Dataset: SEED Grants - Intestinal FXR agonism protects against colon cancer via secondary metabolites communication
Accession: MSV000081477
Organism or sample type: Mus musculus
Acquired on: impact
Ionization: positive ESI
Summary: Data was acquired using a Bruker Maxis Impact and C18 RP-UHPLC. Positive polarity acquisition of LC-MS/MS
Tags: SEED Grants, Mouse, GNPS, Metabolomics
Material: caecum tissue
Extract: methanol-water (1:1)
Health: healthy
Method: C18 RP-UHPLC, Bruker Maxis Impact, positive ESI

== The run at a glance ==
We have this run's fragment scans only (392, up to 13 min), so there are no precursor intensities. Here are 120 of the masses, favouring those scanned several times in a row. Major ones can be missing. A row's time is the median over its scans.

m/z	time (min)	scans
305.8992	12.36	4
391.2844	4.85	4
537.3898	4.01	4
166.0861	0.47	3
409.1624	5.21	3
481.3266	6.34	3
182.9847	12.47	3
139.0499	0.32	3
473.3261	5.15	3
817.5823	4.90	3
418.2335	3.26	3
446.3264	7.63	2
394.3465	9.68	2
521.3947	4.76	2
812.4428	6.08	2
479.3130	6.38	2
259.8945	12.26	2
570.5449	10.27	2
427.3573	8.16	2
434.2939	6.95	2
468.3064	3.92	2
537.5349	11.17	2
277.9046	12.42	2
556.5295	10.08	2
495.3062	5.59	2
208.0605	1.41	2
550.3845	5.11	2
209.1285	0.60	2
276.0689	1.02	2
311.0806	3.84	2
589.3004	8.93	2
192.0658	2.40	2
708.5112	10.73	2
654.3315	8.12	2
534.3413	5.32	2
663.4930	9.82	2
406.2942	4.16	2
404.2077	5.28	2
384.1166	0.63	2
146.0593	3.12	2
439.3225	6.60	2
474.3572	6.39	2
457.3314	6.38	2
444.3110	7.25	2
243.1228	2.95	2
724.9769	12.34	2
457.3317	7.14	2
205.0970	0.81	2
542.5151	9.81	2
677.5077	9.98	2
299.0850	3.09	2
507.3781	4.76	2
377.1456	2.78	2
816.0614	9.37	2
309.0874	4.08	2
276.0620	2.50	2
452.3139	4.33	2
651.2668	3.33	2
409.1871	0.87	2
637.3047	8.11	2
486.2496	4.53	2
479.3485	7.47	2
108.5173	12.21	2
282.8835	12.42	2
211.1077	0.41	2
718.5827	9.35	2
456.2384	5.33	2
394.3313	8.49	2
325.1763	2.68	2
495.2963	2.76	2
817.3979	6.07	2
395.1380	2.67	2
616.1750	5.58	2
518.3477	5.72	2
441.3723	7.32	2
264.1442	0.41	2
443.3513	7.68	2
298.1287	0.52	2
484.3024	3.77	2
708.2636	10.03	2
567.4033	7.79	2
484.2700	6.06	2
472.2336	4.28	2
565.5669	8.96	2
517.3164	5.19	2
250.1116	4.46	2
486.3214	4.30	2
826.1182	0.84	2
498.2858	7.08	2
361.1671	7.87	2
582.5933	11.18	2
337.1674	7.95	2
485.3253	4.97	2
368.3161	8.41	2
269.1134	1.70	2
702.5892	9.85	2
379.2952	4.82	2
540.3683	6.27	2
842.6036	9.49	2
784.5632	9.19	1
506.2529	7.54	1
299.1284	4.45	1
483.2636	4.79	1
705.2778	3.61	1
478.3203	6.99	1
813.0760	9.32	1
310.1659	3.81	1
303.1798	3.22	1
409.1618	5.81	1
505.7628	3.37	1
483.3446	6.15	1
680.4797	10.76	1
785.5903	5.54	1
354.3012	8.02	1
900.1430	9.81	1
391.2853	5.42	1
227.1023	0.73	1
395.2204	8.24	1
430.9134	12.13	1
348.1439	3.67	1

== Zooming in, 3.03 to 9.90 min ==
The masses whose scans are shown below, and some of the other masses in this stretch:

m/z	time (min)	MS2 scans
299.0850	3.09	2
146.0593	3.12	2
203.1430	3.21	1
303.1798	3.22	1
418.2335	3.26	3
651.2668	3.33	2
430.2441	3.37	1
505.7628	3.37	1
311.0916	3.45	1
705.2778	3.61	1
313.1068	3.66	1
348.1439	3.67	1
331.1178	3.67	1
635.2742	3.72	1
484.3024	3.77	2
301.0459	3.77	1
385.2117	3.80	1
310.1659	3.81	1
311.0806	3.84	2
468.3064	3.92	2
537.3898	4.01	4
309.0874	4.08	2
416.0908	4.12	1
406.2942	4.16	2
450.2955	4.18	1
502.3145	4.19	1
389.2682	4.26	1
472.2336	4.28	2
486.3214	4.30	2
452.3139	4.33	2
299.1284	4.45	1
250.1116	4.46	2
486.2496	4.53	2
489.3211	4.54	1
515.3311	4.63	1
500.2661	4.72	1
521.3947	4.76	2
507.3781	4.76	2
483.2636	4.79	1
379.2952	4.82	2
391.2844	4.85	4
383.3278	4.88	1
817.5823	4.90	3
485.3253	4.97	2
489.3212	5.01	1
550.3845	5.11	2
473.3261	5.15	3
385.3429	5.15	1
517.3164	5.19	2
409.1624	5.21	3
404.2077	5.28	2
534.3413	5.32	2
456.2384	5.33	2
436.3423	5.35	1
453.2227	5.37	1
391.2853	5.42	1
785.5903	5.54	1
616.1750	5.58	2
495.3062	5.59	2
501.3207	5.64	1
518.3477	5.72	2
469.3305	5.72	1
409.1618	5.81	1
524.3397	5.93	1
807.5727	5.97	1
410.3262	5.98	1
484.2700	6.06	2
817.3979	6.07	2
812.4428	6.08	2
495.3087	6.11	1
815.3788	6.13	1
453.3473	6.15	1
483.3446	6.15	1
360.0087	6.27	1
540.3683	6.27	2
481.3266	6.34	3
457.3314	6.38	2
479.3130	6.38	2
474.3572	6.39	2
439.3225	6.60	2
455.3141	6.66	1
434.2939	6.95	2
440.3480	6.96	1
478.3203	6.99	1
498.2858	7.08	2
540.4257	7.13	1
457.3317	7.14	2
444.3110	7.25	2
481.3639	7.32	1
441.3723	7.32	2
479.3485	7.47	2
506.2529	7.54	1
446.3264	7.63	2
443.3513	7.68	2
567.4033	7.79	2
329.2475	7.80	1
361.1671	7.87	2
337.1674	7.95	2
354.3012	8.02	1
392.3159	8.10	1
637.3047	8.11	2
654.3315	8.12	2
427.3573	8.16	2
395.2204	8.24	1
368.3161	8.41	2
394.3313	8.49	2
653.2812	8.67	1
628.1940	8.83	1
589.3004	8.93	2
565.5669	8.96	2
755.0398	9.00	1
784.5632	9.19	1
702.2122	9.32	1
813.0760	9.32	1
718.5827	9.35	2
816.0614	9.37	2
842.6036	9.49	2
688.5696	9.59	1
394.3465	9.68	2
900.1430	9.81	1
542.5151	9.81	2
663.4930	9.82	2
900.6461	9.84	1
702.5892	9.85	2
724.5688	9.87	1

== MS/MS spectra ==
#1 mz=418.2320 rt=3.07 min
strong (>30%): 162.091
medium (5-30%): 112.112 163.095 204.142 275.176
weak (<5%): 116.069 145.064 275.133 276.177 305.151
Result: C22H32N3O5+; most likely C22H31N3O5 as [M+H]+. No structure assigned. (p = 0.79). Class: Carboxylic acids and derivatives.
Peaks: 275.176 C16H23N2O2+; 162.091 C10H12NO+; 112.112 C7H14N+

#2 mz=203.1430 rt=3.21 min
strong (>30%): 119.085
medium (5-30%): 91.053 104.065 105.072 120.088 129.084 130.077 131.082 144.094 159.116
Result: Ion formula probably C14H19O+. This spectrum alone may not be enough to confirm it. (p = 0.83).
Peaks: 159.116 C12H15+; 130.077 C10H10+•; 119.085 C9H11+; 91.053 C7H7+

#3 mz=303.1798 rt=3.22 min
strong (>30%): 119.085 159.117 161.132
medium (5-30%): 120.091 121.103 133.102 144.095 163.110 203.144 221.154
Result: Ion formula probably C15H27O6+. (p = 0.75).
Peaks: 221.154 C14H21O2+; 203.144 C14H19O+; 161.132 C12H17+; 159.117 C12H15+; 119.085 C9H11+

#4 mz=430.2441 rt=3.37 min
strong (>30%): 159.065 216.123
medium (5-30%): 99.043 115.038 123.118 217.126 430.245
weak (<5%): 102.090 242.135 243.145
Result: Ion formula probably C21H36NO8+. A better scan would help confirm this. (p = 0.77).
Peaks: 430.245 C21H36NO8+ precursor; 216.123 C10H18NO4+; 159.065 C7H11O4+; 99.043 C5H7O2+

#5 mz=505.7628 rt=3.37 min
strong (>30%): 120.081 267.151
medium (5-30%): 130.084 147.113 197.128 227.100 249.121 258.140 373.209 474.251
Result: Low-mass fragments fit 147.113 C6H15N2O2+, 120.081 C8H10N+.

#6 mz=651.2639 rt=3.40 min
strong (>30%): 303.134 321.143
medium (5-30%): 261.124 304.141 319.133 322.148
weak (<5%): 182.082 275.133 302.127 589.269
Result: Ion formula probably C33H39N4O10+. (p = 0.64).
Peaks: 321.143 C16H21N2O5+; 304.141 C16H20N2O4+•; 303.134 C16H19N2O4+; 302.127 C19H16N3O+; 261.124 C14H17N2O3+

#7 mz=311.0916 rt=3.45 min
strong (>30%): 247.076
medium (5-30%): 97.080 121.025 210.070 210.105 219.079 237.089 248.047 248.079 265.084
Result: C18H15O5+; most likely C18H14O5 as [M+H]+. No structure assigned. (p = 0.76).
Peaks: 265.084 C17H13O3+; 247.076 C17H11O2+; 219.079 C16H11O+

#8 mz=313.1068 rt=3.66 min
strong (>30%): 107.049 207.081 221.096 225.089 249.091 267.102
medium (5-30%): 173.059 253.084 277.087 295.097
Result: C18H17O5+; most likely C18H16O5 as [M+H]+. No structure assigned. (p = 0.88).
Peaks: 295.097 C18H15O4+; 277.087 C18H13O3+; 267.102 C17H15O3+; 249.091 C17H13O2+; 221.096 C16H13O+; 173.059 C11H9O2+; 107.049 C7H7O+

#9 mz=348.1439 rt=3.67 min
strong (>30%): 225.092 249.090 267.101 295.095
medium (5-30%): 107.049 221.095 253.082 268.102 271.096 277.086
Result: C18H22NO6+; most likely C18H18O6 as [M+NH4]+. No structure assigned. (p = 0.96).
Peaks: 295.095 C18H15O4+; 277.086 C18H13O3+; 271.096 C16H15O4+; 267.101 C17H15O3+; 249.090 C17H13O2+; 107.049 C7H7O+

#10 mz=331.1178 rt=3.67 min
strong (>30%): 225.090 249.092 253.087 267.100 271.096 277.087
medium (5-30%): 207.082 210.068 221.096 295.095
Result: Comes out with scan 9, and the two masses fit one molecule, C18H18O6, as [M+NH4]+ there and [M+H]+ here. The ion is then C18H19O6+.
Peaks: 295.095 C18H15O4+; 271.096 C16H15O4+; 267.100 C17H15O3+; 253.087 C16H13O3+; 249.092 C17H13O2+; 225.090 C15H13O2+; 221.096 C16H13O+

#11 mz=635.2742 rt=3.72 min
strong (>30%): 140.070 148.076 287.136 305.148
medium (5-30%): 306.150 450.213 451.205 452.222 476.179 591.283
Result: C33H39N4O9+; most likely C33H38N4O9 as [M+H]+. No structure assigned. A better scan would help confirm this. (p = 0.80).
Peaks: 476.179 C26H26N3O6+; 452.222 C30H30NO3+; 451.205 C22H31N2O8+; 450.213 C23H32NO8+; 305.148 C16H21N2O4+; 287.136 C13H21NO6+•; 148.076 C9H10NO+; 140.070 C7H10NO2+

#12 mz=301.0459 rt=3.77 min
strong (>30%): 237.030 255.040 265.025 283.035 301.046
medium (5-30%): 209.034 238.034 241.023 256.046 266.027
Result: Mass differences fit H2O to 283.035, 2 H2O to 265.025, CH2O2 to 255.040, CH2O2 + H2O to 237.030.

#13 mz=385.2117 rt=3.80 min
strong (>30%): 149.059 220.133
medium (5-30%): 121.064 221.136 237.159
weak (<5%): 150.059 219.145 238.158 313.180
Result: Ion formula C22H29N2O4+; adduct and structure open. (p = 0.99).
Peaks: 237.159 C13H21N2O2+; 220.133 C13H18NO2+; 149.059 C9H9O2+; 121.064 C8H9O+

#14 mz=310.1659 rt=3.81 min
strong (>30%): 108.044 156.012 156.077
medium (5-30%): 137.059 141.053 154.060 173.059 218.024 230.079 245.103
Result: No confident match or formula.

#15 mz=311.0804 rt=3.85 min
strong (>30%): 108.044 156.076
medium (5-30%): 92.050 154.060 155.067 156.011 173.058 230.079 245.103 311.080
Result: [M+H]+ of C12H14N4O4S, probably Sulfadimethoxine, COc1cc(NS(=O)(=O)c2ccc(N)cc2)nc(OC)n1. (p = 0.78).
Peaks: 311.080 C12H15N4O4S+ precursor; 245.103 C12H13N4O2+; 173.058 C9H7N3O+•; 156.076 C6H10N3O2+; 156.011 C6H6NO2S+; 154.060 C6H8N3O2+; 108.044 C6H6NO+; 92.050 C6H6N+
Candidates for C12H14N4O4S [M+H]+, with the chance of each: Sulfadimethoxine, COc1cc(NS(=O)(=O)c2ccc(N)cc2)nc(OC)n1 (0.78); sulphamoprine, COc1cc(OC)nc(NS(=O)(=O)c2ccc(N)cc2)n1 (0.09); Sulfadoxine, COc1ncnc(NS(=O)(=O)c2ccc(N)cc2)c1OC (0.05); other (0.08)

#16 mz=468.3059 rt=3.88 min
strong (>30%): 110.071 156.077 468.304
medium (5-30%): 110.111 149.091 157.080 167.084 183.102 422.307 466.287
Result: Ion formula probably C24H42N3O6+. (p = 0.78). Class: Carboxylic acids and derivatives.
Peaks: 468.304 C24H42N3O6+ precursor; 183.102 C10H15O3+; 156.077 C6H10N3O2+; 149.091 C5H13N2O3+; 110.071 C5H8N3+
Candidates for C24H41N3O6 [M+H]+, with the chance of each: CCCCCCCCC1OOC(CCCCCCCC(=O)NC(Cc2cnc[nH]2)C(=O)O)O1 (in silico) (0.11); other (0.89)

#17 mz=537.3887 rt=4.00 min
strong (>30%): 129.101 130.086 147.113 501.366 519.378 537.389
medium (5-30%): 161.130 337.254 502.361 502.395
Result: C30H53N2O6+; most likely C30H52N2O6 as [M+H]+. No structure assigned. (p = 0.91). Class: Steroids and steroid derivatives.
Peaks: 537.389 C30H53N2O6+ precursor; 519.378 C30H51N2O5+; 501.366 C30H49N2O4+; 147.113 C6H15N2O2+; 130.086 C6H12NO2+; 129.101 C6H13N2O+

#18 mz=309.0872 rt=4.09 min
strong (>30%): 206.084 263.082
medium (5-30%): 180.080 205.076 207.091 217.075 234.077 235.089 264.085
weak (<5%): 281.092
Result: [M+H]+ of C17H12N2O4, probably Flazin, O=C(O)c1cc2c([nH]c3ccccc32)c(-c2ccc(CO)o2)n1. (p = 0.80). Class: Harmala alkaloids.
Peaks: 281.092 C16H13N2O3+; 263.082 C16H11N2O2+; 217.075 C15H9N2+; 207.091 C14H11N2+; 206.084 C14H10N2+•; 205.076 C14H9N2+; 180.080 C13H10N+
Candidates for C17H12N2O4 [M+H]+, with the chance of each: Flazin, O=C(O)c1cc2c([nH]c3ccccc32)c(-c2ccc(CO)o2)n1 (0.80); other (0.20)

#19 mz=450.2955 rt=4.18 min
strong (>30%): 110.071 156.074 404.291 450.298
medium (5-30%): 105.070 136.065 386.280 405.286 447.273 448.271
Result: Ion formula probably C24H40N3O5+.

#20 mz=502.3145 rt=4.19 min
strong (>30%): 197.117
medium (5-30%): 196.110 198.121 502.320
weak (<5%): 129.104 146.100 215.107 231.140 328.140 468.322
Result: Ion formula probably C27H45NNaO6+. (p = 0.54).
Peaks: 215.107 C14H15O2+; 197.117 C11H17O3+

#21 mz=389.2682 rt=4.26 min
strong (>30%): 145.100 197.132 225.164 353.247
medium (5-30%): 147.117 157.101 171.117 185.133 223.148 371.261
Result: Ion formula C24H37O4+; adduct and structure open. (p = 1.00). Class: Steroids and steroid derivatives.
Peaks: 353.247 C24H33O2+; 225.164 C17H21+; 197.132 C15H17+; 185.133 C14H17+; 171.117 C13H15+; 157.101 C12H13+; 147.117 C11H15+
Candidates, with the chance of each: 7-Ketodeoxycholic acid, CC(CCC(=O)O)C1CCC2C3C(=O)CC4CC(O)CCC4(C)C3CC(O)C12C as [M+H-H2O]+ (0.07); CC(CCC(=O)O)C1CCC2C3C(O)C(O)C4CC(O)CCC4(C)C3CC(O)C12C as [M+H-2H2O]+ (0.05); 3,12-Diketocholanic acid, CC(CCC(=O)O)C1CCC2C3CCC4CC(=O)CCC4(C)C3CC(=O)C12C as [M+H]+ (0.03); other (0.85)

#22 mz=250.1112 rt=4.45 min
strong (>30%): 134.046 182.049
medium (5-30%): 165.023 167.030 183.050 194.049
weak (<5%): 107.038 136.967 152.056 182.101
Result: C11H16N5S+; most likely C11H15N5S as [M+H]+. No structure assigned. (p = 0.96). Class: Imidazopyrimidines.
Peaks: 194.049 C7H8N5S+; 182.049 C6H8N5S+; 165.023 C6H5N4S+; 134.046 C5H4N5+
Candidates for C11H15N5S [M+H]+, with the chance of each: N-(3-methylbut-2-enyl)-2-methylsulfanyl-7H-purin-6-amine, CSc1nc(NCC=C(C)C)c2[nH]cnc2n1 (0.34); other (0.66)

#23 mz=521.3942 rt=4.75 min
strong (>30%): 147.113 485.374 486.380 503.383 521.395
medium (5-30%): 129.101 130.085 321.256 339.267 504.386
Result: Neutral formula C30H52N2O5 ([M+H]+); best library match Lys-DCA, SMILES C(CN)CCC(NC(=O)CCC(C)C1CCC2C3CCC4CC(O)CCC4(C)C3CC(O)C12C)C(=O)O. The spectrum does not separate it from Lys-CDCA (CC(CCC(=O)NC(CCCCN)C(=O)O)C1CCC2C3C(O)CC4CC(O)CCC4(C)C3CCC12C).
Peaks: 521.395 C30H53N2O5+ precursor; 503.383 C30H51N2O4+; 486.380 C30H50N2O3+•; 485.374 C30H49N2O3+; 147.113 C6H15N2O2+; 130.085 C6H12NO2+; 129.101 C6H13N2O+

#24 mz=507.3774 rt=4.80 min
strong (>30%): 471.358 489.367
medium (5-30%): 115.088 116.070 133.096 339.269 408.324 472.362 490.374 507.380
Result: C29H51N2O5+; most likely C29H50N2O5 as [M+H]+. No structure assigned. (p = 0.95). Class: Steroids and steroid derivatives.
Peaks: 507.380 C29H51N2O5+ precursor; 490.374 C29H50N2O4+•; 489.367 C29H49N2O4+; 471.358 C29H47N2O3+; 408.324 C28H42NO+; 133.096 C5H13N2O2+; 116.070 C5H10NO2+
Candidates for C29H50N2O5 [M+H]+, with the chance of each: CC(CCC(=O)NCCCC(N)C(=O)O)C1CCC2C3CC(O)C4CC(O)CCC4(C)C3CCC12C (in silico) (0.05); Ornithine-DCA, CC(CCC(=O)NC(CCCN)C(=O)O)C1CCC2C3CCC4CC(O)CCC4(C)C3CC(O)C12C (in silico) (0.03); CC(CCC(=O)NCCCC(N)C(=O)O)C1CCC2C3CCC4CC(O)CCC4(C)C3CC(O)C12C (in silico) (0.03); other (0.89)

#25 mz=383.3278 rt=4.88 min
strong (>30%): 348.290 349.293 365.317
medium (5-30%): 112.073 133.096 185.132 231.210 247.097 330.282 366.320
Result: Ion formula probably C22H43N2O3+. A better scan would help confirm this. (p = 0.78).
Peaks: 365.317 C22H41N2O2+; 348.290 C22H38NO2+; 185.132 C14H17+; 133.096 C5H13N2O2+

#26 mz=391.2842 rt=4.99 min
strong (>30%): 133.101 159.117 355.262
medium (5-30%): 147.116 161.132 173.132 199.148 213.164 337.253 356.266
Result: Ion formula C24H39O4+; adduct and structure open. (p = 1.00).
Peaks: 355.262 C24H35O2+; 337.253 C24H33O+; 213.164 C16H21+; 199.148 C15H19+; 173.132 C13H17+; 161.132 C12H17+; 159.117 C12H15+; 147.116 C11H15+; 133.101 C10H13+

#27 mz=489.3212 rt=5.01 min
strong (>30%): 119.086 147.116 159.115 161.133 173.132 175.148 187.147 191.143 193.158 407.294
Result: C29H45O6+; most likely C29H44O6 as [M+H]+. No structure assigned. (p = 0.89).
Peaks: 407.294 C28H39O2+; 193.158 C13H21O+; 191.143 C13H19O+; 187.147 C14H19+; 175.148 C13H19+; 173.132 C13H17+; 161.133 C12H17+; 147.116 C11H15+; 119.086 C9H11+
Candidates for C29H44O6 [M+H]+, with the chance of each: CC1(C)CCC2(C(=O)O)CCC3=C(CCC4C3(C)CCC3C4(C)CC(O)C(O)C3(C)C(=O)O)C2C1 (0.15); other (0.85)

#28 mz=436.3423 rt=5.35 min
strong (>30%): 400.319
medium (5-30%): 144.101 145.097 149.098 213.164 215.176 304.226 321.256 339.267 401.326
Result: Ion formula C26H46NO4+; adduct and structure open. (p = 0.99).
Peaks: 401.326 C26H43NO2+•; 400.319 C26H42NO2+; 339.267 C24H35O+; 321.256 C24H33+; 304.226 C19H30NO2+; 144.101 C7H14NO2+
Candidates for C26H45NO4 [M+H]+, with the chance of each: CON(C)C(=O)CCC(C)C1CCC2C3CC(O)C4CC(O)CCC4(C)C3CCC12C (0.05); N-(3,12-Dihydroxycholan-24-yl)glycine, CC(CCCNCC(=O)O)C1CCC2C3CCC4CC(O)CCC4(C)C3CC(O)C12C (0.05); other (0.90)

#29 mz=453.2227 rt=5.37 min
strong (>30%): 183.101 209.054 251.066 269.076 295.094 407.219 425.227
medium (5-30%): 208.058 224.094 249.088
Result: Mass differences fit CO to 425.227.

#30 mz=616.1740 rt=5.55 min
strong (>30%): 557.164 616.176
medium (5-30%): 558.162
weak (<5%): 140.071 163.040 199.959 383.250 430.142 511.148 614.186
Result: Low-mass fragments fit 140.071 C7H10NO2+.

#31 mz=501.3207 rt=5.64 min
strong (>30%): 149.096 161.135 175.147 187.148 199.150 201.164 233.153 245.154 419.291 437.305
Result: Ion formula C30H45O6+; adduct and structure open. (p = 1.00).
Peaks: 437.305 C29H41O3+; 245.154 C16H21O2+; 233.153 C15H21O2+; 201.164 C15H21+; 187.148 C14H19+; 175.147 C13H19+; 149.096 C10H13O+

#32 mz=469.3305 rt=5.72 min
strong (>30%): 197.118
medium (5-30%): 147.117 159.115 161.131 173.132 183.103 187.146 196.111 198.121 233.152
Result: Ion formula C30H45O4+; adduct and structure open. Another ion of the same compound would help confirm this. (p = 0.94).
Peaks: 197.118 C11H17O3+; 173.132 C13H17+; 161.131 C12H17+; 147.117 C11H15+

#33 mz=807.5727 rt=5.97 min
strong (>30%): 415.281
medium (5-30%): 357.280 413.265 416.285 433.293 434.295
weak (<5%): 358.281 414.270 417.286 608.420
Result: Ion formula C48H80NaO8+; adduct and structure open. (p = 1.00).
Peaks: 415.281 C24H40NaO4+; 413.265 C24H38NaO4+; 357.280 C24H37O2+

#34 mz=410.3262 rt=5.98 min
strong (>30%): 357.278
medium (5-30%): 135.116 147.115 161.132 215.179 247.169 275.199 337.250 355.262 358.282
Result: [M+NH4]+ of C24H40O4; probably ChenoDeoxyCholic acid, CC(CCC(=O)O)C1CCC2C3C(O)CC4CC(O)CCC4(C)C3CCC12C or a near isomer. (p = 0.81).
Peaks: 357.278 C24H37O2+; 215.179 C16H23+; 161.132 C12H17+; 135.116 C10H15+

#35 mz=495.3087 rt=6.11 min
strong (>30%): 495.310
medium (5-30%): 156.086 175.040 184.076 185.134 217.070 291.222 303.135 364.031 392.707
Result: No confident match or formula.

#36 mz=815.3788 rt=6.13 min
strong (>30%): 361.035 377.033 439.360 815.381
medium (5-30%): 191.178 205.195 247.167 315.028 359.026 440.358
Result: Ion formula probably C41H60NaO15+. A better scan would help confirm this. (p = 0.75).
Peaks: 815.381 C41H60NaO15+ precursor; 361.035 C11H14NaO12+; 247.167 C14H24NaO2+; 205.195 C15H25+
Candidates for C41H60O15 [M+Na]+, with the chance of each: Betavulgaroside II, CC1(C)CCC2(C(=O)O)CCC3(C)C(=CCC4C5(C)CCC(OC6OC(C(=O)O)C7OC(O)(C(=O)O)C(OCC(=O)O)OC7C6O)C(C)(C)C5CCC43C)C2C1 (0.25); other (0.75)

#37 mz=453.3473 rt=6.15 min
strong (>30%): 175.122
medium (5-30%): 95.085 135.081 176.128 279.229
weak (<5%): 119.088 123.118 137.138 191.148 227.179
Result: Ion formula probably C29H45N2O2+. (p = 0.55).
Peaks: 227.179 C17H23+; 175.122 C11H15N2+; 135.081 C9H11O+; 123.118 C9H15+; 95.085 C7H11+

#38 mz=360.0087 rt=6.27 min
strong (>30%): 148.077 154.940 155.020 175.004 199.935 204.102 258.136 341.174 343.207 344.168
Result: Ion formula probably C13H11N3NaO4S2+. A better scan would help confirm this.

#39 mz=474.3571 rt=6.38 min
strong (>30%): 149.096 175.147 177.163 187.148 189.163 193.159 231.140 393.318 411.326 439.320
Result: C29H48NO4+; most likely C29H44O4 as [M+NH4]+. No structure assigned. (p = 0.97).
Peaks: 439.320 C29H43O3+; 411.326 C28H43O2+; 193.159 C13H21O+; 189.163 C14H21+; 187.148 C14H19+; 177.163 C13H21+; 149.096 C10H13O+
Candidates for C29H44O4 [M+NH4]+, with the chance of each: CC(C)=CCCC1=C2C(CC3(C)C2CC(O)C2C4(C)CCC(O)C(C)C4CCC23C)OC1=O (0.06); 30-Norhederagenin, C=C1CCC2(C(=O)O)CCC3(C)C(=CCC4C5(C)CCC(O)C(C)(CO)C5CCC43C)C2C1 (0.03); CC1CCCC2(C(=O)O)CCC3(C)C(=CCC4C5(C)CC(=O)C(O)C(C)(C)C5CCC43C)C12 (0.03); other (0.88)

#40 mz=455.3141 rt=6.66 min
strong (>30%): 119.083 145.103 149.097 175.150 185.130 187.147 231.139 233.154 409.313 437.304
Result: Ion formula C29H43O4+; adduct and structure open. A better scan would help confirm this.

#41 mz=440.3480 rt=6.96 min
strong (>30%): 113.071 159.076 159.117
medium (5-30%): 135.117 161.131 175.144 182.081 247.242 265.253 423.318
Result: C24H46N3O4+; most likely C24H45N3O4 as [M+H]+. No structure assigned. (p = 0.78). Class: Carboxylic acids and derivatives.
Peaks: 265.253 C18H33O+; 247.242 C18H31+; 182.081 C9H12NO3+; 175.144 C8H19N2O2+; 159.117 C12H15+; 159.076 C6H11N2O3+; 135.117 C10H15+; 113.071 C5H9N2O+

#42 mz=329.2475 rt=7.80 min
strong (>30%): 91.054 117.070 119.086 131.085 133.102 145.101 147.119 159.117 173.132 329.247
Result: Ion formula C22H33O2+; adduct and structure open. (p = 1.00).
Peaks: 329.247 C22H33O2+ precursor; 173.132 C13H17+; 159.117 C12H15+; 145.101 C11H13+; 133.102 C10H13+; 131.085 C10H11+; 119.086 C9H11+; 117.070 C9H9+; 91.054 C7H7+

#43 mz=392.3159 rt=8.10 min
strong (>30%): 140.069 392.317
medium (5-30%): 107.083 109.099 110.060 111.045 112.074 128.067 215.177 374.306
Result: Ion formula C24H42NO3+; adduct and structure open. (p = 0.98).
Peaks: 392.317 C24H42NO3+ precursor; 374.306 C24H40NO2+; 140.069 C7H10NO2+; 110.060 C6H8NO+

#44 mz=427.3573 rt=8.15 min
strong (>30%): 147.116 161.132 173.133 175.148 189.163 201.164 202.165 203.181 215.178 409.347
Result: Ion formula C29H47O2+; adduct and structure open. (p = 1.00).
Peaks: 409.347 C29H45O+; 215.178 C16H23+; 201.164 C15H21+; 189.163 C14H21+; 175.148 C13H19+; 173.133 C13H17+; 161.132 C12H17+; 147.116 C11H15+

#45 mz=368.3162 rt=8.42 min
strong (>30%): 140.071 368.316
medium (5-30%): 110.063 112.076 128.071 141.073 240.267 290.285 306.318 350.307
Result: Ion formula C22H42NO3+; adduct and structure open. (p = 0.94).
Peaks: 368.316 C22H42NO3+ precursor; 290.285 C20H36N+; 240.267 C16H34N+; 140.071 C7H10NO2+; 128.071 C6H10NO2+; 112.076 C6H10NO+

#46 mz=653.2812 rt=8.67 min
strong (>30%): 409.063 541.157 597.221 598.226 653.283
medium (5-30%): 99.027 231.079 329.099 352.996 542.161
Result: Formula C36H39F3N2O6 ([M+H]+), rings plus double bonds: 17. No structure assigned.
Peaks: 653.283 C36H40F3N2O6+ precursor; 597.221 C32H32F3N2O6+; 541.157 C28H24F3N2O6+; 329.099 C16H16F3O4+; 231.079 C6H13F2N2O5+

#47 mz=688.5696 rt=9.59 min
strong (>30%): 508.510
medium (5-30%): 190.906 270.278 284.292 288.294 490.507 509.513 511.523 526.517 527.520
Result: C39H78NO8+; most likely C39H77NO8 as [M+H]+. No structure assigned. (p = 0.76). Class: Sphingolipids.
Peaks: 526.517 C33H68NO3+; 511.523 C37H67+; 508.510 C33H66NO2+; 270.278 C17H36NO+

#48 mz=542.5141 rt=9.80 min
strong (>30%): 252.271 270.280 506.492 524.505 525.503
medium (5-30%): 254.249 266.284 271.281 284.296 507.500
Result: Ion formula C33H68NO4+; adduct and structure open. A better scan would help confirm this.

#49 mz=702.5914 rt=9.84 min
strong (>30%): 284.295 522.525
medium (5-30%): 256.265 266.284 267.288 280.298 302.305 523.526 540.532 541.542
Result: A weak lead: HexCer 34:0;O2, C40H79NO8, [M+H]+. (p = 0.62).
Peaks: 540.532 C34H70NO3+; 522.525 C34H68NO2+; 302.305 C18H40NO2+; 284.295 C18H38NO+; 266.284 C18H36N+

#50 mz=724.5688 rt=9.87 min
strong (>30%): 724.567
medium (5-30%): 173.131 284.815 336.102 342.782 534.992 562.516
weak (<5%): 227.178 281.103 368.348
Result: Appears at about the same time as scan 49, and the two masses fit one molecule, C40H79NO8, as [M+H]+ there and [M+Na]+ here. That would make the ion C40H79NNaO8+.

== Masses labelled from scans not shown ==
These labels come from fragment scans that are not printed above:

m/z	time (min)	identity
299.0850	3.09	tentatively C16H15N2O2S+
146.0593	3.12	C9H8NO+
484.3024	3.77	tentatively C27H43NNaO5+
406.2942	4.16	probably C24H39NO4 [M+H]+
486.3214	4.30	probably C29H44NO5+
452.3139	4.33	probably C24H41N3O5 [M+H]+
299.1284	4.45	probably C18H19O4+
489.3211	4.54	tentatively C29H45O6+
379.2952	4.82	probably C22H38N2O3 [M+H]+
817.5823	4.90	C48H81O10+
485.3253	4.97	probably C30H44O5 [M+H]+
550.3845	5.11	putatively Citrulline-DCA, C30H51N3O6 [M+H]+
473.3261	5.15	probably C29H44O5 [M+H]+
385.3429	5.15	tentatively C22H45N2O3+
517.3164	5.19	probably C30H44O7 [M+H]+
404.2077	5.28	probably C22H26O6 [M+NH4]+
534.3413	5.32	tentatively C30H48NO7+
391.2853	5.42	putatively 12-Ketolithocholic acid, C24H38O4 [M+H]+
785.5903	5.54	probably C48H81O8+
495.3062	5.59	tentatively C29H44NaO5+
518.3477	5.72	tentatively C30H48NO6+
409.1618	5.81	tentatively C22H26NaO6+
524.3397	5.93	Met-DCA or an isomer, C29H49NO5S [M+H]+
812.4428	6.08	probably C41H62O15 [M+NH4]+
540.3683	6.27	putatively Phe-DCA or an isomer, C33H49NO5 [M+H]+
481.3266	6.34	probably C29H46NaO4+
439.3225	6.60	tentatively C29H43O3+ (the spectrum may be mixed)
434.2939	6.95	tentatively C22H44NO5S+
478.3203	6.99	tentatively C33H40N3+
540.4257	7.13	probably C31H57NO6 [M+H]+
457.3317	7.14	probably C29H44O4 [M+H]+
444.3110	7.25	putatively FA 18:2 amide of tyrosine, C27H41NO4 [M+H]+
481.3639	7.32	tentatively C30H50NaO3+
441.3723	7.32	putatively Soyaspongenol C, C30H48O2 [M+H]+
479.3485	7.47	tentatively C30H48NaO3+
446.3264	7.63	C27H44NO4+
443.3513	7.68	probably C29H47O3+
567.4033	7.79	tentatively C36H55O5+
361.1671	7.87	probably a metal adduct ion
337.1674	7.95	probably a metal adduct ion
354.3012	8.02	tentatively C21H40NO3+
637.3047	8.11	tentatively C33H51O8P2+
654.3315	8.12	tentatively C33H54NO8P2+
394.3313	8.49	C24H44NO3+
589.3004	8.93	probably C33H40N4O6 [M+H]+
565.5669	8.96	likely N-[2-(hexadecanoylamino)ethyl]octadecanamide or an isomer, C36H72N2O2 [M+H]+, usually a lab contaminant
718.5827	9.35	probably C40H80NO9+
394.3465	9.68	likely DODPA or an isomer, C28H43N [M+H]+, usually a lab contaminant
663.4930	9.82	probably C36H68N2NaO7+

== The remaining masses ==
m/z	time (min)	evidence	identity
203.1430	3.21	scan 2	tentatively C14H19O+
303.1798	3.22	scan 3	tentatively C15H27O6+
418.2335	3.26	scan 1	probably C22H31N3O5 [M+H]+
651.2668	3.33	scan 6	tentatively C33H39N4O10+
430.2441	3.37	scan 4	tentatively C21H36NO8+
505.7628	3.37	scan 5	no label
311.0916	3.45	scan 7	probably C18H14O5 [M+H]+
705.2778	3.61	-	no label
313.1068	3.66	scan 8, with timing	probably [M+H-H2O]+ of the molecule that gives 331.1178 (C18H18O6)
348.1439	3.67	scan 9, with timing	probably [M+NH4]+ of the molecule that gives 331.1178 (C18H18O6)
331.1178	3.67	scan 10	probably C18H18O6 [M+H]+
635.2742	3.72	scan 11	probably C33H38N4O9 [M+H]+
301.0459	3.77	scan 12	no label
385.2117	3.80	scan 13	C22H29N2O4+
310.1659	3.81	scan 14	no label
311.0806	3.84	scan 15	likely Sulfadimethoxine, C12H14N4O4S [M+H]+, often an added standard
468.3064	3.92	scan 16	tentatively C24H42N3O6+
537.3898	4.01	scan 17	probably C30H52N2O6 [M+H]+
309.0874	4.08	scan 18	likely Flazin, C17H12N2O4 [M+H]+
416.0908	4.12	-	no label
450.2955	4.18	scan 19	tentatively C24H40N3O5+
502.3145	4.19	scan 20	tentatively C27H45NNaO6+
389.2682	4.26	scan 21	C24H37O4+
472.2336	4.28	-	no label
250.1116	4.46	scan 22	probably C11H15N5S [M+H]+
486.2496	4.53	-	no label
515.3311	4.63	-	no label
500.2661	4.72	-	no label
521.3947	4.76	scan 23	putatively Lys-DCA or an isomer, C30H52N2O5 [M+H]+
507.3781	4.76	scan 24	probably C29H50N2O5 [M+H]+
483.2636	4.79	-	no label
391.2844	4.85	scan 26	C24H39O4+
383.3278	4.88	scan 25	tentatively C22H43N2O3+
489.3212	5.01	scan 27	probably C29H44O6 [M+H]+
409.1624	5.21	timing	probably [M+Na]+ of the molecule that gives 404.2077 (C22H26O6)
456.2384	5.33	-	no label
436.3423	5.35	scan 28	C26H46NO4+
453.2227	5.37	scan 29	no label
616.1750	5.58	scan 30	no label
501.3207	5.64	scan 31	C30H45O6+
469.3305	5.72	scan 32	probably C30H45O4+
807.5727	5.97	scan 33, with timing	probably [2M+Na]+ of the molecule that gives 410.3262 (likely ChenoDeoxyCholic acid or an isomer)
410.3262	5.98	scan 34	likely ChenoDeoxyCholic acid or an isomer, C24H40O4 [M+NH4]+
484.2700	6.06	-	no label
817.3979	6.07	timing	probably [M+Na]+ of the molecule that gives 812.4428 (C41H62O15)
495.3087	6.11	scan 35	no label
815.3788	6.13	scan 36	tentatively C41H60NaO15+
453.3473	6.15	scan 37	tentatively C29H45N2O2+
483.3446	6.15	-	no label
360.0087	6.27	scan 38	tentatively C13H11N3NaO4S2+
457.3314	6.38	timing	probably [M+H]+ of the molecule that gives 474.3572 (C29H44O4)
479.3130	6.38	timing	probably [M+Na]+ of the molecule that gives 474.3572 (C29H44O4)
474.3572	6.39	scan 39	probably C29H44O4 [M+NH4]+
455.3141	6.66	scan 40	probably C29H43O4+
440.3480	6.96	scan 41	probably C24H45N3O4 [M+H]+
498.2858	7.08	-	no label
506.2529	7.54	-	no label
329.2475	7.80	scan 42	C22H33O2+
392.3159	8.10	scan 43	C24H42NO3+
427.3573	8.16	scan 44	C29H47O2+
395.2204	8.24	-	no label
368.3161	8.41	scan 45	C22H42NO3+
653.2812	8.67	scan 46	probably C36H39F3N2O6 [M+H]+
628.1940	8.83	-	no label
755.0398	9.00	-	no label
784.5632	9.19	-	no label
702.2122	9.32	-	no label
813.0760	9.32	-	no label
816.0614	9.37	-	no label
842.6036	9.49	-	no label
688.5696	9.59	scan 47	probably C39H77NO8 [M+H]+
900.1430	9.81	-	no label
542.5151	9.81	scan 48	probably C33H68NO4+
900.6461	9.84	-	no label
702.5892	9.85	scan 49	tentatively HexCer 34:0;O2, C40H79NO8 [M+H]+
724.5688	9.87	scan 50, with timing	probably [M+Na]+ of the molecule that gives 702.5892 (tentatively HexCer 34:0;O2)

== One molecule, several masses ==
- At 3.67 min, 3 masses probably come from one molecule, C18H18O6: 331.1178 [M+H]+, 348.1439 [M+NH4]+ and 313.1068 [M+H-H2O]+.
- At 5.28 min, 2 masses probably come from one molecule, C22H26O6: 404.2077 [M+NH4]+ and 409.1624 [M+Na]+.
- At 5.98 min, 2 masses probably come from one molecule, likely ChenoDeoxyCholic acid or an isomer (C24H40O4): 410.3262 [M+NH4]+ and 807.5727 [2M+Na]+.
- At 6.08 min, 2 masses probably come from one molecule, C41H62O15: 812.4428 [M+NH4]+ and 817.3979 [M+Na]+.
- At 6.39 min, 3 masses probably come from one molecule, C29H44O4: 474.3572 [M+NH4]+, 457.3314 [M+H]+ and 479.3130 [M+Na]+.
- At 9.85 min, 2 masses probably come from one molecule, tentatively HexCer 34:0;O2 (C40H79NO8): 702.5892 [M+H]+ and 724.5688 [M+Na]+.